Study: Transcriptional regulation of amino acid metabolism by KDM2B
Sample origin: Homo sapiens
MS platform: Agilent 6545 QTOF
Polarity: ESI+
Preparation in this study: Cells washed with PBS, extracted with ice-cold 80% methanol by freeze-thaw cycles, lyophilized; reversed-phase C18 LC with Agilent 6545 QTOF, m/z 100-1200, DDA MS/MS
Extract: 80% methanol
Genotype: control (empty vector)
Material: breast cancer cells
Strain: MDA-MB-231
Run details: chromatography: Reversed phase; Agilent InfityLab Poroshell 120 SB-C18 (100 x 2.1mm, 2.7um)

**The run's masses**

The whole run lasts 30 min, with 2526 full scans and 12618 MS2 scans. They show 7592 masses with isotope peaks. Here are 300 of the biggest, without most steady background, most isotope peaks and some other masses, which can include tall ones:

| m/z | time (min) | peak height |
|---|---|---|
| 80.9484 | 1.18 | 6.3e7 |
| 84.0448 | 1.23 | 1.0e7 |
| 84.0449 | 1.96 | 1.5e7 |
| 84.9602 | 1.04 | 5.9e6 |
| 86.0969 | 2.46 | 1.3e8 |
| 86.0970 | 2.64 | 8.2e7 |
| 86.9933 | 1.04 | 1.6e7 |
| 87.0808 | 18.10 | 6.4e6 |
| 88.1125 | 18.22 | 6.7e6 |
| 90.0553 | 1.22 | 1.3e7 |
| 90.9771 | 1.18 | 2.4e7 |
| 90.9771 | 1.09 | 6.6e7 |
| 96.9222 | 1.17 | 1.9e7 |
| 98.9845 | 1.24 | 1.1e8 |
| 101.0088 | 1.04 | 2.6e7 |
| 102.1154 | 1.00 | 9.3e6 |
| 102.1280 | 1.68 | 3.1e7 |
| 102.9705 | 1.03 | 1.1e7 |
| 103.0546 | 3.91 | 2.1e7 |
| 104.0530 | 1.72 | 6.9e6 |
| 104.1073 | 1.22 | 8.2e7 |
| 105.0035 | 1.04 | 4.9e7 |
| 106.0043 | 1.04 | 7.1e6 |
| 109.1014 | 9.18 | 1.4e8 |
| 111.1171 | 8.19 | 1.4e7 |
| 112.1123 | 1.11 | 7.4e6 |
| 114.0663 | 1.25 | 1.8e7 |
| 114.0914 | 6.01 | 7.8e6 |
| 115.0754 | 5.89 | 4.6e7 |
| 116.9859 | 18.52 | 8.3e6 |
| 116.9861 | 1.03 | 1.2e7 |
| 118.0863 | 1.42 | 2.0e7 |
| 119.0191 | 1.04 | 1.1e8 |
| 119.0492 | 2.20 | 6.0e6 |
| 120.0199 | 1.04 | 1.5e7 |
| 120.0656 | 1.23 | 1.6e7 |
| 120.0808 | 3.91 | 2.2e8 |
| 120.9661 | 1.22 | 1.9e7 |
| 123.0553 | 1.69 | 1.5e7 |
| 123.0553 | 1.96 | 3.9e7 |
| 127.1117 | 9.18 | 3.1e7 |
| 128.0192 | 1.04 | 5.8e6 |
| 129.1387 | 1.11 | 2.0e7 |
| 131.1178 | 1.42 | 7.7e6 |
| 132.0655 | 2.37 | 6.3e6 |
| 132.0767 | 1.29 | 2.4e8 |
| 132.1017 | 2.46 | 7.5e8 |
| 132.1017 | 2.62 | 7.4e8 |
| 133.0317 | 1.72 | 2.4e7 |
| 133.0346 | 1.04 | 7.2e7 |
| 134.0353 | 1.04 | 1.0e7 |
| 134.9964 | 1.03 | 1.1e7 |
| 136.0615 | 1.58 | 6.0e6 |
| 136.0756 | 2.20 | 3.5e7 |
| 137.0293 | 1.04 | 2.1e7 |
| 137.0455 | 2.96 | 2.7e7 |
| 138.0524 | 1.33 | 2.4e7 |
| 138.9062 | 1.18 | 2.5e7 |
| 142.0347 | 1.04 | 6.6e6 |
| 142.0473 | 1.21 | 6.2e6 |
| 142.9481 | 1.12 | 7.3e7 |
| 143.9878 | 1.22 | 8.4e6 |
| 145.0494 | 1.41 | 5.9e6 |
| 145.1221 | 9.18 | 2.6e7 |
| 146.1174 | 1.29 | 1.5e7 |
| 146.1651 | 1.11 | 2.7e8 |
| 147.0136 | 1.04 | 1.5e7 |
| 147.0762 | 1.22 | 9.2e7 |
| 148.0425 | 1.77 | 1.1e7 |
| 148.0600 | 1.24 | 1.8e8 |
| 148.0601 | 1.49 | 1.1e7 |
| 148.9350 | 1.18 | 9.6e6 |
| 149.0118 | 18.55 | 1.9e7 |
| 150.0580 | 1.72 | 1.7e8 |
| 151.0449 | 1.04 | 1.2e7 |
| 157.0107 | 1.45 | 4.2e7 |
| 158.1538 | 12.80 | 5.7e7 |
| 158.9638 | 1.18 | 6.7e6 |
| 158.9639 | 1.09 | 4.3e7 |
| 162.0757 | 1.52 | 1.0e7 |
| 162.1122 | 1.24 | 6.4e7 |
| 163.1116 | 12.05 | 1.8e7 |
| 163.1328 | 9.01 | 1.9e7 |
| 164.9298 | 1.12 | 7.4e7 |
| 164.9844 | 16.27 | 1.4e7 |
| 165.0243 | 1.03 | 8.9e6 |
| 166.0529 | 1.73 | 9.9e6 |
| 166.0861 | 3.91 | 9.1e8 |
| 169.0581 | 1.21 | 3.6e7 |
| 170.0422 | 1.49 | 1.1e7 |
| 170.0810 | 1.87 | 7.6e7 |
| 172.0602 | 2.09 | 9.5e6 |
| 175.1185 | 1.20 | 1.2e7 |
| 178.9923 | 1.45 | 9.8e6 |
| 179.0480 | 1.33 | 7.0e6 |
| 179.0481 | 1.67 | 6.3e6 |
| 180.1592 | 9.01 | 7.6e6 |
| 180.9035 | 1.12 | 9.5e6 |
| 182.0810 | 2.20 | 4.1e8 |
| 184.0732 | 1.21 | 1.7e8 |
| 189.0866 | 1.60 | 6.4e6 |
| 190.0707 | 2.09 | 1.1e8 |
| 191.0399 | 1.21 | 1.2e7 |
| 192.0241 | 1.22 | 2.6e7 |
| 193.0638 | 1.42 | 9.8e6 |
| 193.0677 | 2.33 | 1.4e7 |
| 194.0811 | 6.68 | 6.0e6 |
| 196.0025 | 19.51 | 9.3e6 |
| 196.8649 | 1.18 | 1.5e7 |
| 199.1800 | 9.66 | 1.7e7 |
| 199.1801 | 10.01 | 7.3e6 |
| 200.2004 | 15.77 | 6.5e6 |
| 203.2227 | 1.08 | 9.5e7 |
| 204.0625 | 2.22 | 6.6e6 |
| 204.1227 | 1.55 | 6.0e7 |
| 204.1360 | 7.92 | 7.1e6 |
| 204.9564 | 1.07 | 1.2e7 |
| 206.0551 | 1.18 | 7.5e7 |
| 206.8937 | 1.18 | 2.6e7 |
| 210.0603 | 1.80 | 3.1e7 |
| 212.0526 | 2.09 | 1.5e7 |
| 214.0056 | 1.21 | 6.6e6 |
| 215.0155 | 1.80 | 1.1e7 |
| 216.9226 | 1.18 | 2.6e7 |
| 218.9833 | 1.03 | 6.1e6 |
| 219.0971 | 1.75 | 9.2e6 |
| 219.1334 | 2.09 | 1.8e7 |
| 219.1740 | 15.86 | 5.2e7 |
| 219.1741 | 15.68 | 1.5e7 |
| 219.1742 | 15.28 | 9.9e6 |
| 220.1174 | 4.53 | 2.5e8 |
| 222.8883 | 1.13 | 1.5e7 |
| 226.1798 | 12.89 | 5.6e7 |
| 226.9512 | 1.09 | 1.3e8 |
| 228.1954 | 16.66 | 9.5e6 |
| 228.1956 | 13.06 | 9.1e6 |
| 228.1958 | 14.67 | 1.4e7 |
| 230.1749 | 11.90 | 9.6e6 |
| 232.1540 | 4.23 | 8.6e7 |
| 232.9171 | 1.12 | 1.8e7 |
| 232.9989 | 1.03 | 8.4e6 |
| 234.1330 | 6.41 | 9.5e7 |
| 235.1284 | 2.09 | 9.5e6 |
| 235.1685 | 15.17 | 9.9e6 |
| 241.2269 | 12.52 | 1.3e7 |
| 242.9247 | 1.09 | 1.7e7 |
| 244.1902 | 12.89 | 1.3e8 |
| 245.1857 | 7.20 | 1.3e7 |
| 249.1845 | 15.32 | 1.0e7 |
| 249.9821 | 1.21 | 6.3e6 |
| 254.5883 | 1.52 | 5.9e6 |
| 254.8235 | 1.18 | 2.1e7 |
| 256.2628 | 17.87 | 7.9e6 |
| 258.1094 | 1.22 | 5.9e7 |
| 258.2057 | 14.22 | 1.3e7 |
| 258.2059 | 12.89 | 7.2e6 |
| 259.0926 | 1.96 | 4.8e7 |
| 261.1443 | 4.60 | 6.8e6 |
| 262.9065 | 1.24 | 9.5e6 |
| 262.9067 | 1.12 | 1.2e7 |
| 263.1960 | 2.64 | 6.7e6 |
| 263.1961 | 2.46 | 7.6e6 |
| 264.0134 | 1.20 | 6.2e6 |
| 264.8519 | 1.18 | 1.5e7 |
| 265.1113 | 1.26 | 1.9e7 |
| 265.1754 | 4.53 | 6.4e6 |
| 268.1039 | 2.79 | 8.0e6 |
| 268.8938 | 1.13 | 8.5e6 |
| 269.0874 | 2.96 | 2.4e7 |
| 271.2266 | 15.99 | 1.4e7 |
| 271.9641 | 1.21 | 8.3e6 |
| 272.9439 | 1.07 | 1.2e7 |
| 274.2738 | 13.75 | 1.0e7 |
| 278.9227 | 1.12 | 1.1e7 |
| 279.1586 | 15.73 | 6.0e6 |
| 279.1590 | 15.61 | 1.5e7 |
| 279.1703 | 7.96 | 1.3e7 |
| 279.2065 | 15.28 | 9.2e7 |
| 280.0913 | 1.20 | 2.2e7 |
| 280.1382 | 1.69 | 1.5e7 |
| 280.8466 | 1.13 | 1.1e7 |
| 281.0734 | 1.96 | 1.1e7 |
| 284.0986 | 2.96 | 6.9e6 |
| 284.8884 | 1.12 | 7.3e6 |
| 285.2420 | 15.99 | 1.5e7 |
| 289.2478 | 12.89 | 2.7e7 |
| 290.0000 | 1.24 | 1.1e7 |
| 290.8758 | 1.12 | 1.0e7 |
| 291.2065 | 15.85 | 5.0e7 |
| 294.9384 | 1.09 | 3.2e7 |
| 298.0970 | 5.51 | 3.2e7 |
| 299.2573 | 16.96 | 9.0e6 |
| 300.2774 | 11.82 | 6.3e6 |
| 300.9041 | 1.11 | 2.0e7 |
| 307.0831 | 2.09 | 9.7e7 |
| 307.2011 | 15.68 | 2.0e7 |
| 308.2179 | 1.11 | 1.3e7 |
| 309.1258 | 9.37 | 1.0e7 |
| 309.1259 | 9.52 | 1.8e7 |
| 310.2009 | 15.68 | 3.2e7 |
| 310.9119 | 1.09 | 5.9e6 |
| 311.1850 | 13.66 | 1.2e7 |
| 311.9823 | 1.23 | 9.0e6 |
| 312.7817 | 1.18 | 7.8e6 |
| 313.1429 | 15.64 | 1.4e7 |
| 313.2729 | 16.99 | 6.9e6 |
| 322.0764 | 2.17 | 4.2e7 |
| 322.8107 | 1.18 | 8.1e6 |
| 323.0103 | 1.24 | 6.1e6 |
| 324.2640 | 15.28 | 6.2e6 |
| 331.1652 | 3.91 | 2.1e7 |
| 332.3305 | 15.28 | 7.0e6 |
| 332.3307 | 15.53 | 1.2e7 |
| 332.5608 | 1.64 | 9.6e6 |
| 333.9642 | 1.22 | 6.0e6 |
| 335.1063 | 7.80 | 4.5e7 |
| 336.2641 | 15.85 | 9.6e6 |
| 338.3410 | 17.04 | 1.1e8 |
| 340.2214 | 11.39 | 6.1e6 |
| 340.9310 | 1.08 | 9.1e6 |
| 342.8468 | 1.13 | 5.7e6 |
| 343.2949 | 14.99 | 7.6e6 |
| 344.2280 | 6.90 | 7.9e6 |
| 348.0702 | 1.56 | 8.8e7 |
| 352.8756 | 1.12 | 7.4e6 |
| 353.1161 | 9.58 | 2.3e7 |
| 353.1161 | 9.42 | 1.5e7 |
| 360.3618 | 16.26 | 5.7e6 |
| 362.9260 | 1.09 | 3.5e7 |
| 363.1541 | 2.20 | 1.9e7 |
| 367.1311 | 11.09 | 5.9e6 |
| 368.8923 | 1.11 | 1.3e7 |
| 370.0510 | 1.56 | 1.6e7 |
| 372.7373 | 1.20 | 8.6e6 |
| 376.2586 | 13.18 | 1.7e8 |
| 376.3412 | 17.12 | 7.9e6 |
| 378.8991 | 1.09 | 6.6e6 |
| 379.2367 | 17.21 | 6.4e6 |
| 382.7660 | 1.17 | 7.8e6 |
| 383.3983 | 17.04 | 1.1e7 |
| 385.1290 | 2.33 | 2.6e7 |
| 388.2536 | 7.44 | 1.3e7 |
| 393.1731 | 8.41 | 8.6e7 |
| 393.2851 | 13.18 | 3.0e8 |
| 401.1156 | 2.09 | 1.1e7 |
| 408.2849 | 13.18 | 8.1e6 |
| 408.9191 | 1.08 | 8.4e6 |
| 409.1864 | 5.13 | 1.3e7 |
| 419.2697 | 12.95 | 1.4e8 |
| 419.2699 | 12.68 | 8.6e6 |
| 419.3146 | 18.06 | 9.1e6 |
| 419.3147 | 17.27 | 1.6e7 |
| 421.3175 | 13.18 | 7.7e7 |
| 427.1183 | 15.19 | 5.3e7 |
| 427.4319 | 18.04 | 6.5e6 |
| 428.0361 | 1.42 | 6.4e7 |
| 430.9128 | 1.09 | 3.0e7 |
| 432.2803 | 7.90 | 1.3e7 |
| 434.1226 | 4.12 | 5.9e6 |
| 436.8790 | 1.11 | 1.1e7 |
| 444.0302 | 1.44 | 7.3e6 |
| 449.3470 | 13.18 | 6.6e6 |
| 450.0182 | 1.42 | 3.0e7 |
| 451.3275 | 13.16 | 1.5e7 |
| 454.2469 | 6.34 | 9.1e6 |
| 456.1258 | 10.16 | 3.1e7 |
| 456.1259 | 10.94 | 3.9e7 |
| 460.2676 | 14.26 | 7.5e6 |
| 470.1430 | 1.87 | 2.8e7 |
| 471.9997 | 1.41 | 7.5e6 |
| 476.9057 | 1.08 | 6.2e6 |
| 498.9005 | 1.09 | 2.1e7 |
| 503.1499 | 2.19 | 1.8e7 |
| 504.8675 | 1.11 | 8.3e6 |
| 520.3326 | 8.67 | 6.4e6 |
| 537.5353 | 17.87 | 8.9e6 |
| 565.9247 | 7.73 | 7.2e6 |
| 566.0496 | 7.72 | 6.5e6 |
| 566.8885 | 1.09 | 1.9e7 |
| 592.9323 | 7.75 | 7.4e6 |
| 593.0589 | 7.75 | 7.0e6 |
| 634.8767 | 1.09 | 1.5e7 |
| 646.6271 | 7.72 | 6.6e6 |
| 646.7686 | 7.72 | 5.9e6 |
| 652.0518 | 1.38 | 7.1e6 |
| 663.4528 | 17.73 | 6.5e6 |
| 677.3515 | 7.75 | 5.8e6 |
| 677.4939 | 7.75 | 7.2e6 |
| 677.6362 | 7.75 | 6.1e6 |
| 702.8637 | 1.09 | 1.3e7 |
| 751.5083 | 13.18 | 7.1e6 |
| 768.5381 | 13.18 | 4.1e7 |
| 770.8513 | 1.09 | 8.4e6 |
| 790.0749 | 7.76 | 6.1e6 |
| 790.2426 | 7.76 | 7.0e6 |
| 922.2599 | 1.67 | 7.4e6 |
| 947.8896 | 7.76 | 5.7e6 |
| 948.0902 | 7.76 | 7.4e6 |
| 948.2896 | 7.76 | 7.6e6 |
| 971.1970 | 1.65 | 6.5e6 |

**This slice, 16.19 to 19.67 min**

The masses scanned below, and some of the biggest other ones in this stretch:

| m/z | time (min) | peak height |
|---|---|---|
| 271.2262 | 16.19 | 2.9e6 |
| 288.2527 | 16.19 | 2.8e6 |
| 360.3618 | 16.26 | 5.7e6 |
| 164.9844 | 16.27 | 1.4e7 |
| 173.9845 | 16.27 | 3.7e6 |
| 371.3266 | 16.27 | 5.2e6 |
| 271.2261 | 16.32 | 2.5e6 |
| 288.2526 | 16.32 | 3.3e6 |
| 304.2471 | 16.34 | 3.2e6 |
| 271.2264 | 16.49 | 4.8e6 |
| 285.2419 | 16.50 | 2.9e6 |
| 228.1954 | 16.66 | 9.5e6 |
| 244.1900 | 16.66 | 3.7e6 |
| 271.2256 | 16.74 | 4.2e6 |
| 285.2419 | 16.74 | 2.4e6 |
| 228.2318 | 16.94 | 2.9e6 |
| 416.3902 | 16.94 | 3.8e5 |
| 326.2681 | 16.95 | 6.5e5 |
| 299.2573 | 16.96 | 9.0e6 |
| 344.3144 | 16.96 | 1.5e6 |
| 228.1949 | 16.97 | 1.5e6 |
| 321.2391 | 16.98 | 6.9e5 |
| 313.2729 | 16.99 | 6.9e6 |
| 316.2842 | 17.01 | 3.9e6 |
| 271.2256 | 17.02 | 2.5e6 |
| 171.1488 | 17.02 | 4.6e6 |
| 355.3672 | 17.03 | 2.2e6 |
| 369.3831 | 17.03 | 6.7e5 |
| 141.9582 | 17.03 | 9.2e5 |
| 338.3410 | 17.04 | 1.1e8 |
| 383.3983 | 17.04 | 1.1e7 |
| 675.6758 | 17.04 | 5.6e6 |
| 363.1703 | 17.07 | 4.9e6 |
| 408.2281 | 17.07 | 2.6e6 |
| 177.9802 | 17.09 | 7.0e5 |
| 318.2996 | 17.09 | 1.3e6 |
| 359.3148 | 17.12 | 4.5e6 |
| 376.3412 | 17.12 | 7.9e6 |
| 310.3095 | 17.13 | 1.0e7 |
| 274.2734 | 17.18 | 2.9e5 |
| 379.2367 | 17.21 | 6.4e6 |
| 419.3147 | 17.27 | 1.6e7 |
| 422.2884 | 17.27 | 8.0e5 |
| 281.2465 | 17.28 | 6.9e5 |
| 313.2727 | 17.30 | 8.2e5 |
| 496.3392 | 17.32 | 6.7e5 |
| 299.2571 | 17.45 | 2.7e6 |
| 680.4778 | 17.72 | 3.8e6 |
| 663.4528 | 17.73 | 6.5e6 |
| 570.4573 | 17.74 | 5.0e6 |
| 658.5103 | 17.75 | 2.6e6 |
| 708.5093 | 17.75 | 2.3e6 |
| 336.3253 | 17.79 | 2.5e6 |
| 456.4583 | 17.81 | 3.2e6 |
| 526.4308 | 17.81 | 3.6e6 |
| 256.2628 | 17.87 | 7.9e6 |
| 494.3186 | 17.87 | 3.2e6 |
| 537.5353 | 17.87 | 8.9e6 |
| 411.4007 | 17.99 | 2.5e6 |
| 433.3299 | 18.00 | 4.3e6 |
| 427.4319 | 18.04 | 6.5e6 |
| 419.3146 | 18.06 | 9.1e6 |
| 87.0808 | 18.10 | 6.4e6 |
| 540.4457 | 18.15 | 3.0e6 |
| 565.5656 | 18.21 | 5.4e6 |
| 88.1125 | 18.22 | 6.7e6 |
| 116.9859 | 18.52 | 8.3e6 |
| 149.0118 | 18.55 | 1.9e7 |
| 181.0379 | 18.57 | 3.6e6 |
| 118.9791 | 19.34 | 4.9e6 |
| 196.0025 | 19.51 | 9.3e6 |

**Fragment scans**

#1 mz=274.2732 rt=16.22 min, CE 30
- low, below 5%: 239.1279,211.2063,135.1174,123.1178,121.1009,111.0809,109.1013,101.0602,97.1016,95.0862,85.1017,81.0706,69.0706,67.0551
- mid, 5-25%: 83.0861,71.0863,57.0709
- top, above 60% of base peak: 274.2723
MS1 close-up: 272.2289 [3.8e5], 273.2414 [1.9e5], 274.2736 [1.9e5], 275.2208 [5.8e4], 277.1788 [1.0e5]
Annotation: Small ions: 85.1017 C6H13+, 71.0863 C5H11+, 69.0706 C5H9+.

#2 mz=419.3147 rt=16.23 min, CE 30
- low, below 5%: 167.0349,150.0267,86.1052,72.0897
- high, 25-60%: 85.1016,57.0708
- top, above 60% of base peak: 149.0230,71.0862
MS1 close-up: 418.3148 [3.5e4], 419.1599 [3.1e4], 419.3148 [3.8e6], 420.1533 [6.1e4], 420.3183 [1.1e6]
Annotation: Small ions: 85.1016 C6H13+, 71.0862 C5H11+.

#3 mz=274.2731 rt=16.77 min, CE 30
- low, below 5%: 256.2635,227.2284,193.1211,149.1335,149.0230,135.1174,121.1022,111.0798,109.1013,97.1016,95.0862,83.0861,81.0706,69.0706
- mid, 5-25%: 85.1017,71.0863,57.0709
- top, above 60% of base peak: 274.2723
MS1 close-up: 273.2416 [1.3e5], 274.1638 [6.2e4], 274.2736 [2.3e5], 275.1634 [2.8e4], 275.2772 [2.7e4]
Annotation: Losses from the precursor: H2O to 256.2635. Small ions: 85.1017 C6H13+, 71.0863 C5H11+, 69.0706 C5H9+.

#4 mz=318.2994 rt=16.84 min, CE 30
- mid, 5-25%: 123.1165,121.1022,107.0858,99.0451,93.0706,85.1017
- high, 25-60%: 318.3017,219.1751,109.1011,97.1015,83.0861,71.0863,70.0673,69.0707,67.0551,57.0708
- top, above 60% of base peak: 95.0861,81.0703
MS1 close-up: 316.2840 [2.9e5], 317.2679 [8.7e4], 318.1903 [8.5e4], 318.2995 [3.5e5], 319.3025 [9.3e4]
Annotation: Likely formula C18H36O3 ([M+NH4]+, ion C18H40NO3+).
Peak formulas, by exact mass:
- 57.0708 C4H9+
- 67.0551 C5H7+
- 69.0707 C5H9+
- 71.0863 C5H11+
- 81.0703 C6H9+
- 83.0861 C6H11+
- 85.1017 C6H13+
- 93.0706 C7H9+
- 95.0861 C7H11+
- 97.1015 C7H13+
- 99.0451 C5H7O2+
- 107.0858 C8H11+
- 109.1011 C8H13+
- 121.1022 C9H13+
- 123.1165 C9H15+
- 318.3017 C18H40NO3+ precursor

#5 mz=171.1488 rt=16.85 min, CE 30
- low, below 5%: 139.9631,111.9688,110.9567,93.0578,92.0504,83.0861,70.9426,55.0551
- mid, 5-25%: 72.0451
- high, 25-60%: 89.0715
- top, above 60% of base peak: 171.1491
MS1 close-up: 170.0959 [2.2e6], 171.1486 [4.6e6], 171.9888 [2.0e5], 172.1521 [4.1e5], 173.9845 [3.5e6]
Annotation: [M+H]+ of C9H18N2O; best candidate, uncertain: 3-Cyclohexyl-1,1-dimethylurea, CN(C)C(=O)NC1CCCCC1.
Possible structures for C9H18N2O [M+H]+ (probability):
- 3-Cyclohexyl-1,1-dimethylurea, CN(C)C(=O)NC1CCCCC1 (66%)
- none of these (34%)
Peak formulas, by exact mass:
- 72.0451 C3H6NO+ (C6H13N lost)
- 83.0861 C6H11+ (C3H8N2O lost)
- 89.0715 C3H9N2O+ (C6H10 lost)
- 171.1491 C9H19N2O+ precursor

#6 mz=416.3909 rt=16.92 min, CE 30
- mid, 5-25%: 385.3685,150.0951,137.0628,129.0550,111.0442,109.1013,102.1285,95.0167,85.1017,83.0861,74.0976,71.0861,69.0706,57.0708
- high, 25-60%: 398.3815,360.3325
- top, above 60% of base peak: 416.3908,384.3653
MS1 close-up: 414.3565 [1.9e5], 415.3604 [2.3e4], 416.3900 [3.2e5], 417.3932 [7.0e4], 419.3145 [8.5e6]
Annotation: Losses from the precursor: H2O to 398.3815. Small ions: 129.0550 C6H9O3+, 111.0442 C6H7O2+, 109.1013 C8H13+, 102.1285 C6H16N+, 85.1017 C6H13+, 83.0861 C6H11+, 71.0861 C5H11+, 69.0706 C5H9+.

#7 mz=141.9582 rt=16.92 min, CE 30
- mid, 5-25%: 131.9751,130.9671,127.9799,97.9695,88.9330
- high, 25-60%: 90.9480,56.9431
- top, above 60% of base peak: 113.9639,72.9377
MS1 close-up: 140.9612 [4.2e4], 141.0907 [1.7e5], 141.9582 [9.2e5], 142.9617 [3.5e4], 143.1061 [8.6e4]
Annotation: Reads as inorganic or metal-containing ion.

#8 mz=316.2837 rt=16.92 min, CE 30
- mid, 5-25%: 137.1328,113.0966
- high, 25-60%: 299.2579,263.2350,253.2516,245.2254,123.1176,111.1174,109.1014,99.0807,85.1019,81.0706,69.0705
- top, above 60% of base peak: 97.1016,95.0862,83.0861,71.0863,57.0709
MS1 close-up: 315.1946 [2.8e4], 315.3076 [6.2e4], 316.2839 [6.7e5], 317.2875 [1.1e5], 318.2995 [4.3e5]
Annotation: Likely formula C18H34O3 ([M+NH4]+, ion C18H38NO3+).
Peak formulas, by exact mass:
- 57.0709 C4H9+
- 69.0705 C5H9+
- 71.0863 C5H11+
- 81.0706 C6H9+
- 83.0861 C6H11+
- 85.1019 C6H13+
- 95.0862 C7H11+
- 97.1016 C7H13+
- 99.0807 C6H11O+
- 109.1014 C8H13+
- 111.1174 C8H15+
- 113.0966 C7H13O+
- 123.1176 C9H15+
- 137.1328 C10H17+

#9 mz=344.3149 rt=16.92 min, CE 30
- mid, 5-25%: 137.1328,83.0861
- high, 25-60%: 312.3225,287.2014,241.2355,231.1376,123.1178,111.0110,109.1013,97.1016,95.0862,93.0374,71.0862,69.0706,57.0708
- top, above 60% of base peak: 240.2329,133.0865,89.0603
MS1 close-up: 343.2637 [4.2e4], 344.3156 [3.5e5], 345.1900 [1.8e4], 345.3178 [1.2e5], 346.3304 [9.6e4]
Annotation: Ion formula C20H42NO3+; adduct and structure open.
Peak formulas, by exact mass:
- 57.0708 C4H9+
- 69.0706 C5H9+
- 71.0862 C5H11+
- 83.0861 C6H11+
- 95.0862 C7H11+
- 97.1016 C7H13+
- 109.1013 C8H13+
- 123.1178 C9H15+
- 137.1328 C10H17+
- 240.2329 C15H30NO+

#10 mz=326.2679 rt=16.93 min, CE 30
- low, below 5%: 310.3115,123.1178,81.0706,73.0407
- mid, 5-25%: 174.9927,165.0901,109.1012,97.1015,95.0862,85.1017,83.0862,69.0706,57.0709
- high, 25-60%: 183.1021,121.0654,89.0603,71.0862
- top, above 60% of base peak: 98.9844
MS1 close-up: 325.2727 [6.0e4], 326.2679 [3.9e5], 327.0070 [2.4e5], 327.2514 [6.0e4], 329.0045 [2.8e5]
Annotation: Likely formula C19H32O3 ([M+NH4]+, ion C19H36NO3+).
Peak formulas, by exact mass:
- 57.0709 C4H9+
- 69.0706 C5H9+
- 71.0862 C5H11+
- 81.0706 C6H9+
- 83.0862 C6H11+
- 85.1017 C6H13+
- 95.0862 C7H11+
- 97.1015 C7H13+
- 109.1012 C8H13+
- 121.0654 C8H9O+
- 183.1021 C10H15O3+

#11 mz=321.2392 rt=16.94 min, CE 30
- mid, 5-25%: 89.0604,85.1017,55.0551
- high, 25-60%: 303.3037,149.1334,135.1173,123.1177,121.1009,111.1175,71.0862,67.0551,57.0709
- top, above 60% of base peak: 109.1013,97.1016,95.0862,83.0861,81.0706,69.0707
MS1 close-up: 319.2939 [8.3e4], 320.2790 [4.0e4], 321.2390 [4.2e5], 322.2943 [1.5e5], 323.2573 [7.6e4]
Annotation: Elutes with scan 8, and the two masses fit one molecule, C18H34O3, as [M+NH4]+ there and [M+Na]+ here. The ion is then C18H34NaO3+.
Peak formulas, by exact mass:
- 55.0551 C4H7+
- 57.0709 C4H9+
- 67.0551 C5H7+
- 69.0707 C5H9+
- 71.0862 C5H11+
- 81.0706 C6H9+
- 83.0861 C6H11+
- 85.1017 C6H13+
- 95.0862 C7H11+
- 97.1016 C7H13+
- 109.1013 C8H13+
- 111.1175 C8H15+
- 121.1009 C9H13+
- 123.1177 C9H15+
- 135.1173 C10H15+
- 149.1334 C11H17+

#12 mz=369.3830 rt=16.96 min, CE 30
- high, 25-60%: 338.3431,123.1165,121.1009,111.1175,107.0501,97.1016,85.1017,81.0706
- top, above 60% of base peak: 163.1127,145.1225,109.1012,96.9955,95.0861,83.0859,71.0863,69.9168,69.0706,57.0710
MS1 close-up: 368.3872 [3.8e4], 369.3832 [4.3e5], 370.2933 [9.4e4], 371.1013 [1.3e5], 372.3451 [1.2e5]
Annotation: Losses from the precursor: CH5N to 338.3431. Small ions: 163.1127 C11H15O+, 145.1225 C8H17O2+, 111.1175 C8H15+, 109.1012 C8H13+, 97.1016 C7H13+, 95.0861 C7H11+, 85.1017 C6H13+, 83.0859 C6H11+, 81.0706 C6H9+, 71.0863 C5H11+, 69.0706 C5H9+.

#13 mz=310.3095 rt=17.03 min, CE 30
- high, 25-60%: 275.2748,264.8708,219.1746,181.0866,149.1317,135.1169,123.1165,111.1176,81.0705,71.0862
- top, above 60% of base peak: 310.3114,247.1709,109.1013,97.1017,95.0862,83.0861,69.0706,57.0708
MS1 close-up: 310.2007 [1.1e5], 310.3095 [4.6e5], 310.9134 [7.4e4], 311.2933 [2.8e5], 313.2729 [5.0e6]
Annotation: Ion formula C20H40NO+; adduct and structure open. Possibly formed in the source.
Peak formulas, by exact mass:
- 57.0708 C4H9+
- 69.0706 C5H9+
- 71.0862 C5H11+
- 81.0705 C6H9+
- 83.0861 C6H11+
- 95.0862 C7H11+
- 97.1017 C7H13+
- 109.1013 C8H13+
- 111.1176 C8H15+
- 123.1165 C9H15+
- 135.1169 C10H15+
- 275.2748 C20H35+ (H2O + NH3 lost)
- 310.3114 C20H40NO+ precursor

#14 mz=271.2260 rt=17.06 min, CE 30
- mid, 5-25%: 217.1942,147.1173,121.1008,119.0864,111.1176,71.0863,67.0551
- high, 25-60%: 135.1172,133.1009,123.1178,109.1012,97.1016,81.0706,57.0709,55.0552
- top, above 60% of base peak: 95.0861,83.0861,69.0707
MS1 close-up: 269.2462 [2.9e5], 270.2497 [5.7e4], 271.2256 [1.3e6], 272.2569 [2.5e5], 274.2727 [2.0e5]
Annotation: Ion formula C16H31O3+; adduct and structure open.
Peak formulas, by exact mass:
- 55.0552 C4H7+
- 57.0709 C4H9+
- 67.0551 C5H7+
- 69.0707 C5H9+
- 71.0863 C5H11+
- 81.0706 C6H9+
- 83.0861 C6H11+
- 95.0861 C7H11+
- 97.1016 C7H13+
- 109.1012 C8H13+
- 111.1176 C8H15+
- 119.0864 C9H11+
- 121.1008 C9H13+
- 123.1178 C9H15+
- 133.1009 C10H13+
- 135.1172 C10H15+
- 147.1173 C11H15+

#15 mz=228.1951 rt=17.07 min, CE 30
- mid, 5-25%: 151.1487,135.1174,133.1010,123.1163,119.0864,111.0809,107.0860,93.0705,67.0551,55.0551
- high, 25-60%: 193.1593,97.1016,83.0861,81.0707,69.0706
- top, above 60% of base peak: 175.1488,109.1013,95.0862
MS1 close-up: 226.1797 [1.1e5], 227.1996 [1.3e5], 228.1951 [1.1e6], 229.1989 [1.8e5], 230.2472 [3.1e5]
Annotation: Ion formula C13H26NO2+; adduct and structure open.
Peak formulas, by exact mass:
- 55.0551 C4H7+
- 67.0551 C5H7+
- 69.0706 C5H9+
- 81.0707 C6H9+
- 83.0861 C6H11+
- 93.0705 C7H9+
- 95.0862 C7H11+
- 97.1016 C7H13+
- 107.0860 C8H11+
- 109.1013 C8H13+
- 111.0809 C7H11O+
- 119.0864 C9H11+
- 123.1163 C9H15+
- 133.1010 C10H13+
- 135.1174 C10H15+
- 151.1487 C11H19+ (C2H7NO2 lost)
- 175.1488 C13H19+ (2 H2O + NH3 lost)
- 193.1593 C13H21O+ (H2O + NH3 lost)

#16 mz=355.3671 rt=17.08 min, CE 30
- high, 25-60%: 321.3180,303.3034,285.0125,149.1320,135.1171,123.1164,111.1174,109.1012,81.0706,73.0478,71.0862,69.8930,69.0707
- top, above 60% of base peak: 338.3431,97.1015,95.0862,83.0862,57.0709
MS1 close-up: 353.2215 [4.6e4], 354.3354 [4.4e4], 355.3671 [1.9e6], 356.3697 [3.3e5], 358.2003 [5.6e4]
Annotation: A weak lead: FA 22:1 amide, C22H43NO, [M+NH4]+.
Peak formulas, by exact mass:
- 57.0709 C4H9+
- 69.0707 C5H9+
- 71.0862 C5H11+
- 81.0706 C6H9+
- 83.0862 C6H11+
- 95.0862 C7H11+
- 97.1015 C7H13+
- 109.1012 C8H13+
- 111.1174 C8H15+
- 123.1164 C9H15+
- 135.1171 C10H15+
- 149.1320 C11H17+
- 338.3431 C22H44NO+ (NH3 lost)

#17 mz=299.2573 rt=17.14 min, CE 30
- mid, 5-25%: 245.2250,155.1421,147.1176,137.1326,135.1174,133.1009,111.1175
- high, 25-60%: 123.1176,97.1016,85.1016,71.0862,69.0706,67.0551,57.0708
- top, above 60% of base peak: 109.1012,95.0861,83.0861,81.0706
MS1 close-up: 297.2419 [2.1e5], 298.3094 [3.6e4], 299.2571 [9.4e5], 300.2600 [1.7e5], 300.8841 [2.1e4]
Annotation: Ion formula C18H35O3+; adduct and structure open.
Peak formulas, by exact mass:
- 57.0708 C4H9+
- 67.0551 C5H7+
- 69.0706 C5H9+
- 71.0862 C5H11+
- 81.0706 C6H9+
- 83.0861 C6H11+
- 85.1016 C6H13+
- 95.0861 C7H11+
- 97.1016 C7H13+
- 109.1012 C8H13+
- 111.1175 C8H15+
- 123.1176 C9H15+
- 133.1009 C10H13+
- 135.1174 C10H15+
- 137.1326 C10H17+
- 147.1176 C11H15+

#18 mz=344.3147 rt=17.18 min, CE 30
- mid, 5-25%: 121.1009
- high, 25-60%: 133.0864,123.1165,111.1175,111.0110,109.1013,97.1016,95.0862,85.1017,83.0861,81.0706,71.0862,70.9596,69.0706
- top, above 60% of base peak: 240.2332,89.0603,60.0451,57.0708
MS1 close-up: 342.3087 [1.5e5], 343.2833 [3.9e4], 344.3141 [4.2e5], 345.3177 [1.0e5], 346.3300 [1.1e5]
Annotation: Ion formula C20H42NO3+; adduct and structure open.
Peak formulas, by exact mass:
- 57.0708 C4H9+
- 69.0706 C5H9+
- 71.0862 C5H11+
- 81.0706 C6H9+
- 83.0861 C6H11+
- 85.1017 C6H13+
- 95.0862 C7H11+
- 97.1016 C7H13+
- 109.1013 C8H13+
- 111.1175 C8H15+
- 121.1009 C9H13+
- 123.1165 C9H15+
- 240.2332 C15H30NO+

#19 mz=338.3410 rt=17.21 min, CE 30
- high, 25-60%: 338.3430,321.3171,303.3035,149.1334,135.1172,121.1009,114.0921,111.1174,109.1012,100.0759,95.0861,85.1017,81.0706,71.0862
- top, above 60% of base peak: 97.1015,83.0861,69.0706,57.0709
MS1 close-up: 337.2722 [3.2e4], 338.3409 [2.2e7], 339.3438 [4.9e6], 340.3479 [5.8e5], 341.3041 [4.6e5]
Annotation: Appears at about the same time as scan 16, and together they fit one molecule, C22H43NO, as [M+NH4]+ there and [M+H]+ here. The ion is then C22H44NO+.
Peak formulas, by exact mass:
- 57.0709 C4H9+
- 69.0706 C5H9+
- 71.0862 C5H11+
- 81.0706 C6H9+
- 83.0861 C6H11+
- 85.1017 C6H13+
- 95.0861 C7H11+
- 97.1015 C7H13+
- 100.0759 C5H10NO+
- 109.1012 C8H13+
- 111.1174 C8H15+
- 114.0921 C6H12NO+
- 121.1009 C9H13+
- 135.1172 C10H15+
- 149.1334 C11H17+
- 321.3171 C22H41O+ (NH3 lost)
- 338.3430 C22H44NO+ precursor

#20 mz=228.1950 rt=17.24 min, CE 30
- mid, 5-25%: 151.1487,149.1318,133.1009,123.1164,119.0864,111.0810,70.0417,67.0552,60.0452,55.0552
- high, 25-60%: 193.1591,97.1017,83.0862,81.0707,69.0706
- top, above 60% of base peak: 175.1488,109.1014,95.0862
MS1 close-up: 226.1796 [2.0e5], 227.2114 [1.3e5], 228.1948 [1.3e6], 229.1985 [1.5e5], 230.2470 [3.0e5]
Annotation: Ion formula C13H26NO2+; adduct and structure open. Class: Fatty Acyls.
Peak formulas, by exact mass:
- 55.0552 C4H7+
- 60.0452 C2H6NO+
- 67.0552 C5H7+
- 69.0706 C5H9+
- 81.0707 C6H9+
- 83.0862 C6H11+
- 95.0862 C7H11+
- 97.1017 C7H13+
- 109.1014 C8H13+
- 111.0810 C7H11O+
- 119.0864 C9H11+
- 123.1164 C9H15+
- 133.1009 C10H13+
- 151.1487 C11H19+ (C2H7NO2 lost)
- 175.1488 C13H19+ (2 H2O + NH3 lost)
- 193.1591 C13H21O+ (H2O + NH3 lost)

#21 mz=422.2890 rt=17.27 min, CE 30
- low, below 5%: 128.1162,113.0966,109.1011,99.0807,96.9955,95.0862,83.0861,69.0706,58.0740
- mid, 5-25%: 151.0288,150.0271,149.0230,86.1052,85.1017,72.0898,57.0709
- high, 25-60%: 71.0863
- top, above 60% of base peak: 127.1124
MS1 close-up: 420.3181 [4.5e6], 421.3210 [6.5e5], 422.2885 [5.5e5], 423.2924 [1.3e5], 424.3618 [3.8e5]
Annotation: Ion formula C24H40NO5+; adduct and structure open.
Possible structures for C24H36O5 [M+NH4]+ (probability):
- CCCCC(CC)COC(=O)c1ccccc1C(=O)OCC(CC)CCC(C)=O (in silico) (11%)
- none of these (89%)
Peak formulas, by exact mass:
- 57.0709 C4H9+
- 71.0863 C5H11+
- 85.1017 C6H13+
- 99.0807 C6H11O+
- 109.1011 C8H13+
- 127.1124 C8H15O+
- 149.0230 C8H5O3+

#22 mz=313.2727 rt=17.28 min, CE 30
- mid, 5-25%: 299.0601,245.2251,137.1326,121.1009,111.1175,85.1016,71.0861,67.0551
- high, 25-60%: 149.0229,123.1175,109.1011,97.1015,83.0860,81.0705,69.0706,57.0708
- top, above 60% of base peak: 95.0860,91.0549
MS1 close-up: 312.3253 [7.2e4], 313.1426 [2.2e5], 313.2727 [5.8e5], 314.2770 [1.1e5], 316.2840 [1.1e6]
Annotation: Ion formula C19H37O3+; adduct and structure open.
Peak formulas, by exact mass:
- 57.0708 C4H9+
- 67.0551 C5H7+
- 69.0706 C5H9+
- 71.0861 C5H11+
- 81.0705 C6H9+
- 83.0860 C6H11+
- 85.1016 C6H13+
- 91.0549 C7H7+
- 95.0860 C7H11+
- 97.1015 C7H13+
- 109.1011 C8H13+
- 111.1175 C8H15+
- 121.1009 C9H13+
- 123.1175 C9H15+
- 137.1326 C10H17+

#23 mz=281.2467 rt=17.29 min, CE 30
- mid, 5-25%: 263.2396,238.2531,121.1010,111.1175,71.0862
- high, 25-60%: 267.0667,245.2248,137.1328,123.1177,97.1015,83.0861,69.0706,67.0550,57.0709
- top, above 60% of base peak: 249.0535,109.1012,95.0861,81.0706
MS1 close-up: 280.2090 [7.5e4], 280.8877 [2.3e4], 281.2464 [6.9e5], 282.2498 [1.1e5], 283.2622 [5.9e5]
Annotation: Ion formula C18H33O2+; adduct and structure open.
Peak formulas, by exact mass:
- 57.0709 C4H9+
- 67.0550 C5H7+
- 69.0706 C5H9+
- 71.0862 C5H11+
- 81.0706 C6H9+
- 83.0861 C6H11+
- 95.0861 C7H11+
- 97.1015 C7H13+
- 109.1012 C8H13+
- 111.1175 C8H15+
- 121.1010 C9H13+
- 123.1177 C9H15+
- 137.1328 C10H17+

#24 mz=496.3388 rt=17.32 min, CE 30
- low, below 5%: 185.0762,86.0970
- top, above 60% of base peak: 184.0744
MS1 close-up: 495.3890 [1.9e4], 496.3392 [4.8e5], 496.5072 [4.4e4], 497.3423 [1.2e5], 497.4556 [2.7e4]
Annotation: Ion formula C24H51NO7P+; adduct and structure open.
Peak formulas, by exact mass:
- 184.0744 C5H15NO4P+

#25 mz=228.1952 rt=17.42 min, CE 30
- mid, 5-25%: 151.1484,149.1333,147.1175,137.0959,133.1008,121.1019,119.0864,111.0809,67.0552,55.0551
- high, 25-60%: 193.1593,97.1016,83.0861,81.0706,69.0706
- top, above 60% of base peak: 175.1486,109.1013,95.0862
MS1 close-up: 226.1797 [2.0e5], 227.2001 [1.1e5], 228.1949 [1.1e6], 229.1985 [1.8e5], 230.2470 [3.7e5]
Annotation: Ion formula C13H26NO2+; adduct and structure open.
Peak formulas, by exact mass:
- 55.0551 C4H7+
- 67.0552 C5H7+
- 69.0706 C5H9+
- 81.0706 C6H9+
- 83.0861 C6H11+
- 95.0862 C7H11+
- 97.1016 C7H13+
- 109.1013 C8H13+
- 111.0809 C7H11O+
- 119.0864 C9H11+
- 121.1019 C9H13+
- 133.1008 C10H13+
- 147.1175 C11H15+
- 149.1333 C11H17+
- 151.1484 C11H19+ (C2H7NO2 lost)
- 175.1486 C13H19+ (2 H2O + NH3 lost)
- 193.1593 C13H21O+ (H2O + NH3 lost)

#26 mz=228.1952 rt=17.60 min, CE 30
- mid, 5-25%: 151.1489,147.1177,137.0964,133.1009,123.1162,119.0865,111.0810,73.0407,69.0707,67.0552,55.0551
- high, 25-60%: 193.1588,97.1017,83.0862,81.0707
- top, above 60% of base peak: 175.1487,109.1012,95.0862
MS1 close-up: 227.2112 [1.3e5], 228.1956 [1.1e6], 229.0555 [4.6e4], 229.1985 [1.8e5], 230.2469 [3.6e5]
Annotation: Ion formula C13H26NO2+; adduct and structure open. Class: Fatty Acyls.
Peak formulas, by exact mass:
- 55.0551 C4H7+
- 67.0552 C5H7+
- 69.0707 C5H9+
- 81.0707 C6H9+
- 83.0862 C6H11+
- 95.0862 C7H11+
- 97.1017 C7H13+
- 109.1012 C8H13+
- 111.0810 C7H11O+
- 119.0865 C9H11+
- 133.1009 C10H13+
- 147.1177 C11H15+
- 151.1489 C11H19+ (C2H7NO2 lost)
- 175.1487 C13H19+ (2 H2O + NH3 lost)
- 193.1588 C13H21O+ (H2O + NH3 lost)

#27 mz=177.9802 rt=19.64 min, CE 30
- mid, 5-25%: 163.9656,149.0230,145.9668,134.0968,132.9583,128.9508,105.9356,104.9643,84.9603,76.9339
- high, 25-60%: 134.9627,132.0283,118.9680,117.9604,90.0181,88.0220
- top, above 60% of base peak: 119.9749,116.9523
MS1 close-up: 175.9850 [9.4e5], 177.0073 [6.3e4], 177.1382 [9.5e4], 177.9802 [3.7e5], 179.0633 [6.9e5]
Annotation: Reads as inorganic or metal-containing ion.

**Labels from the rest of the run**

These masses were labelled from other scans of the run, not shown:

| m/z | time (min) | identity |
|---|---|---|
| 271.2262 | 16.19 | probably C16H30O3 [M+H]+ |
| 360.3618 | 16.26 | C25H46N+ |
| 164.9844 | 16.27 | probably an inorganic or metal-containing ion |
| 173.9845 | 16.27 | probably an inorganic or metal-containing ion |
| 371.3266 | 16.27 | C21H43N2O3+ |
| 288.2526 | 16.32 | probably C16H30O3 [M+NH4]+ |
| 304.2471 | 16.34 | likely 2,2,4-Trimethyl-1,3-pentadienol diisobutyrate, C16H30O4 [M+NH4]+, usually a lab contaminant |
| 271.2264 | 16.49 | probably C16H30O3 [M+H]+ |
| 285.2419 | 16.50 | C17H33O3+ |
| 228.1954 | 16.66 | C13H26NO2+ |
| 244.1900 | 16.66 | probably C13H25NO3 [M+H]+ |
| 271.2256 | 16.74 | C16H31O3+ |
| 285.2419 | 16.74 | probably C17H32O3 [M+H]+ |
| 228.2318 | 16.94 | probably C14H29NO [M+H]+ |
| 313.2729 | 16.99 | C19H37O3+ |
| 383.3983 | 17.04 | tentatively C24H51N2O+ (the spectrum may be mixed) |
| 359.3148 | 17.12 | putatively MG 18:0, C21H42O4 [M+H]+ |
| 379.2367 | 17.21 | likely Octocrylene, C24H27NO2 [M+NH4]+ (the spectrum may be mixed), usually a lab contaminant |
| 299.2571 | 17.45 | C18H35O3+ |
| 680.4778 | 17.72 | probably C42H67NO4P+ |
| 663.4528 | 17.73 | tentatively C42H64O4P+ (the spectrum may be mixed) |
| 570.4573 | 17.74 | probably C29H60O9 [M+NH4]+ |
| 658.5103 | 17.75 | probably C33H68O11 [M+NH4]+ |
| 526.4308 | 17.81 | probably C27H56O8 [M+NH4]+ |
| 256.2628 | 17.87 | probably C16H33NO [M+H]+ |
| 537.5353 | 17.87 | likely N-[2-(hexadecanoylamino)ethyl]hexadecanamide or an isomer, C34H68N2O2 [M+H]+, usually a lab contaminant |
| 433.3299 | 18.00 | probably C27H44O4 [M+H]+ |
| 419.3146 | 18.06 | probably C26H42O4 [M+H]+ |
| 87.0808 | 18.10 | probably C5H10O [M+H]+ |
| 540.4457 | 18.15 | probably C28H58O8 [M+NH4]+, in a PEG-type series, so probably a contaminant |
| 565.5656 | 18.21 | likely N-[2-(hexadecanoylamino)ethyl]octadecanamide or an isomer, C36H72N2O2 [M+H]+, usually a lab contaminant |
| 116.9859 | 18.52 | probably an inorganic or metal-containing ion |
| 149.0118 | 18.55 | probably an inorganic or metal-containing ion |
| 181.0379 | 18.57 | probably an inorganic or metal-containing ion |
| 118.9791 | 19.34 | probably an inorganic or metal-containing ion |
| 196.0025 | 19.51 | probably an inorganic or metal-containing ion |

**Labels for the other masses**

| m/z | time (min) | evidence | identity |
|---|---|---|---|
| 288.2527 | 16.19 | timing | probably [M+NH4]+ of the molecule that gives 271.2262 (C16H30O3) |
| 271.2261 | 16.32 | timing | probably [M+H]+ of the molecule that gives 288.2526 (C16H30O3) |
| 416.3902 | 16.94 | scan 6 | no label |
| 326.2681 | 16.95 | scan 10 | probably C19H32O3 [M+NH4]+ |
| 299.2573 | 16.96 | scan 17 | C18H35O3+ |
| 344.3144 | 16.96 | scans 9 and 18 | C20H42NO3+ |
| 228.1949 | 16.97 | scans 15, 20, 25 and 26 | C13H26NO2+ |
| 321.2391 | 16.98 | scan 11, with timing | probably [M+Na]+ of the molecule that gives 316.2842 (C18H34O3) |
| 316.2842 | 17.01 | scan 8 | probably C18H34O3 [M+NH4]+ |
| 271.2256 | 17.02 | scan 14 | C16H31O3+ |
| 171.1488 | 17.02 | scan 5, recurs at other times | tentatively 3-Cyclohexyl-1,1-dimethylurea, C9H18N2O [M+H]+ (perhaps background, or a peak's tail) |
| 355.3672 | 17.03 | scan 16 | tentatively FA 22:1 amide, C22H43NO [M+NH4]+, usually a lab contaminant |
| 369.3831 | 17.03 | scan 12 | no label |
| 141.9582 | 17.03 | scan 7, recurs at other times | probably an inorganic or metal-containing ion (perhaps background, or a peak's tail) |
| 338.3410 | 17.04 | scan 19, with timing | probably [M+H]+ of the molecule that gives 355.3672 (tentatively FA 22:1 amide), usually a lab contaminant |
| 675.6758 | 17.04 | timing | probably [2M+H]+ of the molecule that gives 355.3672 (tentatively FA 22:1 amide), usually a lab contaminant |
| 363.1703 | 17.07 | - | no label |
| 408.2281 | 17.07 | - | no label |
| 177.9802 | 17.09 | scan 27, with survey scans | probably an isotope peak of 175.9849 |
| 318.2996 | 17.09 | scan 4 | probably C18H36O3 [M+NH4]+ |
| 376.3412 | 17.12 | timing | probably [M+NH4]+ of the molecule that gives 359.3148 (putatively MG 18:0) |
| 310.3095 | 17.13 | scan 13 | C20H40NO+ |
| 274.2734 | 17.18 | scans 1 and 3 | no label |
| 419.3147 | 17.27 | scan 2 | no label |
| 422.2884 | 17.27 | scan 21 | C24H40NO5+ |
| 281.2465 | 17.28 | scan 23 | C18H33O2+ |
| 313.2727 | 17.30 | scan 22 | C19H37O3+ |
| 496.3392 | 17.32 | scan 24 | C24H51NO7P+ |
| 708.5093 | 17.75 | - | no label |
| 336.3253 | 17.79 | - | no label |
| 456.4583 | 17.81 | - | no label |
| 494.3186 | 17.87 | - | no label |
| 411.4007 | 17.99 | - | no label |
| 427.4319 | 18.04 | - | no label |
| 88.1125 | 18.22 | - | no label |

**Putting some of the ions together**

- At 16.19 min, 2 masses probably come from one molecule, C16H30O3: 271.2262 [M+H]+ and 288.2527 [M+NH4]+.
- At 16.32 min, 2 masses probably come from one molecule, C16H30O3: 288.2526 [M+NH4]+ and 271.2261 [M+H]+.
- At 17.01 min, 2 masses probably come from one molecule, C18H34O3: 316.2842 [M+NH4]+ and 321.2391 [M+Na]+.
- At 17.03 min, 3 masses probably come from one molecule, tentatively FA 22:1 amide (C22H43NO), usually a lab contaminant: 355.3672 [M+NH4]+, 338.3410 [M+H]+ and 675.6758 [2M+H]+.
- At 17.12 min, 2 masses probably come from one molecule, putatively MG 18:0 (C21H42O4): 359.3148 [M+H]+ and 376.3412 [M+NH4]+.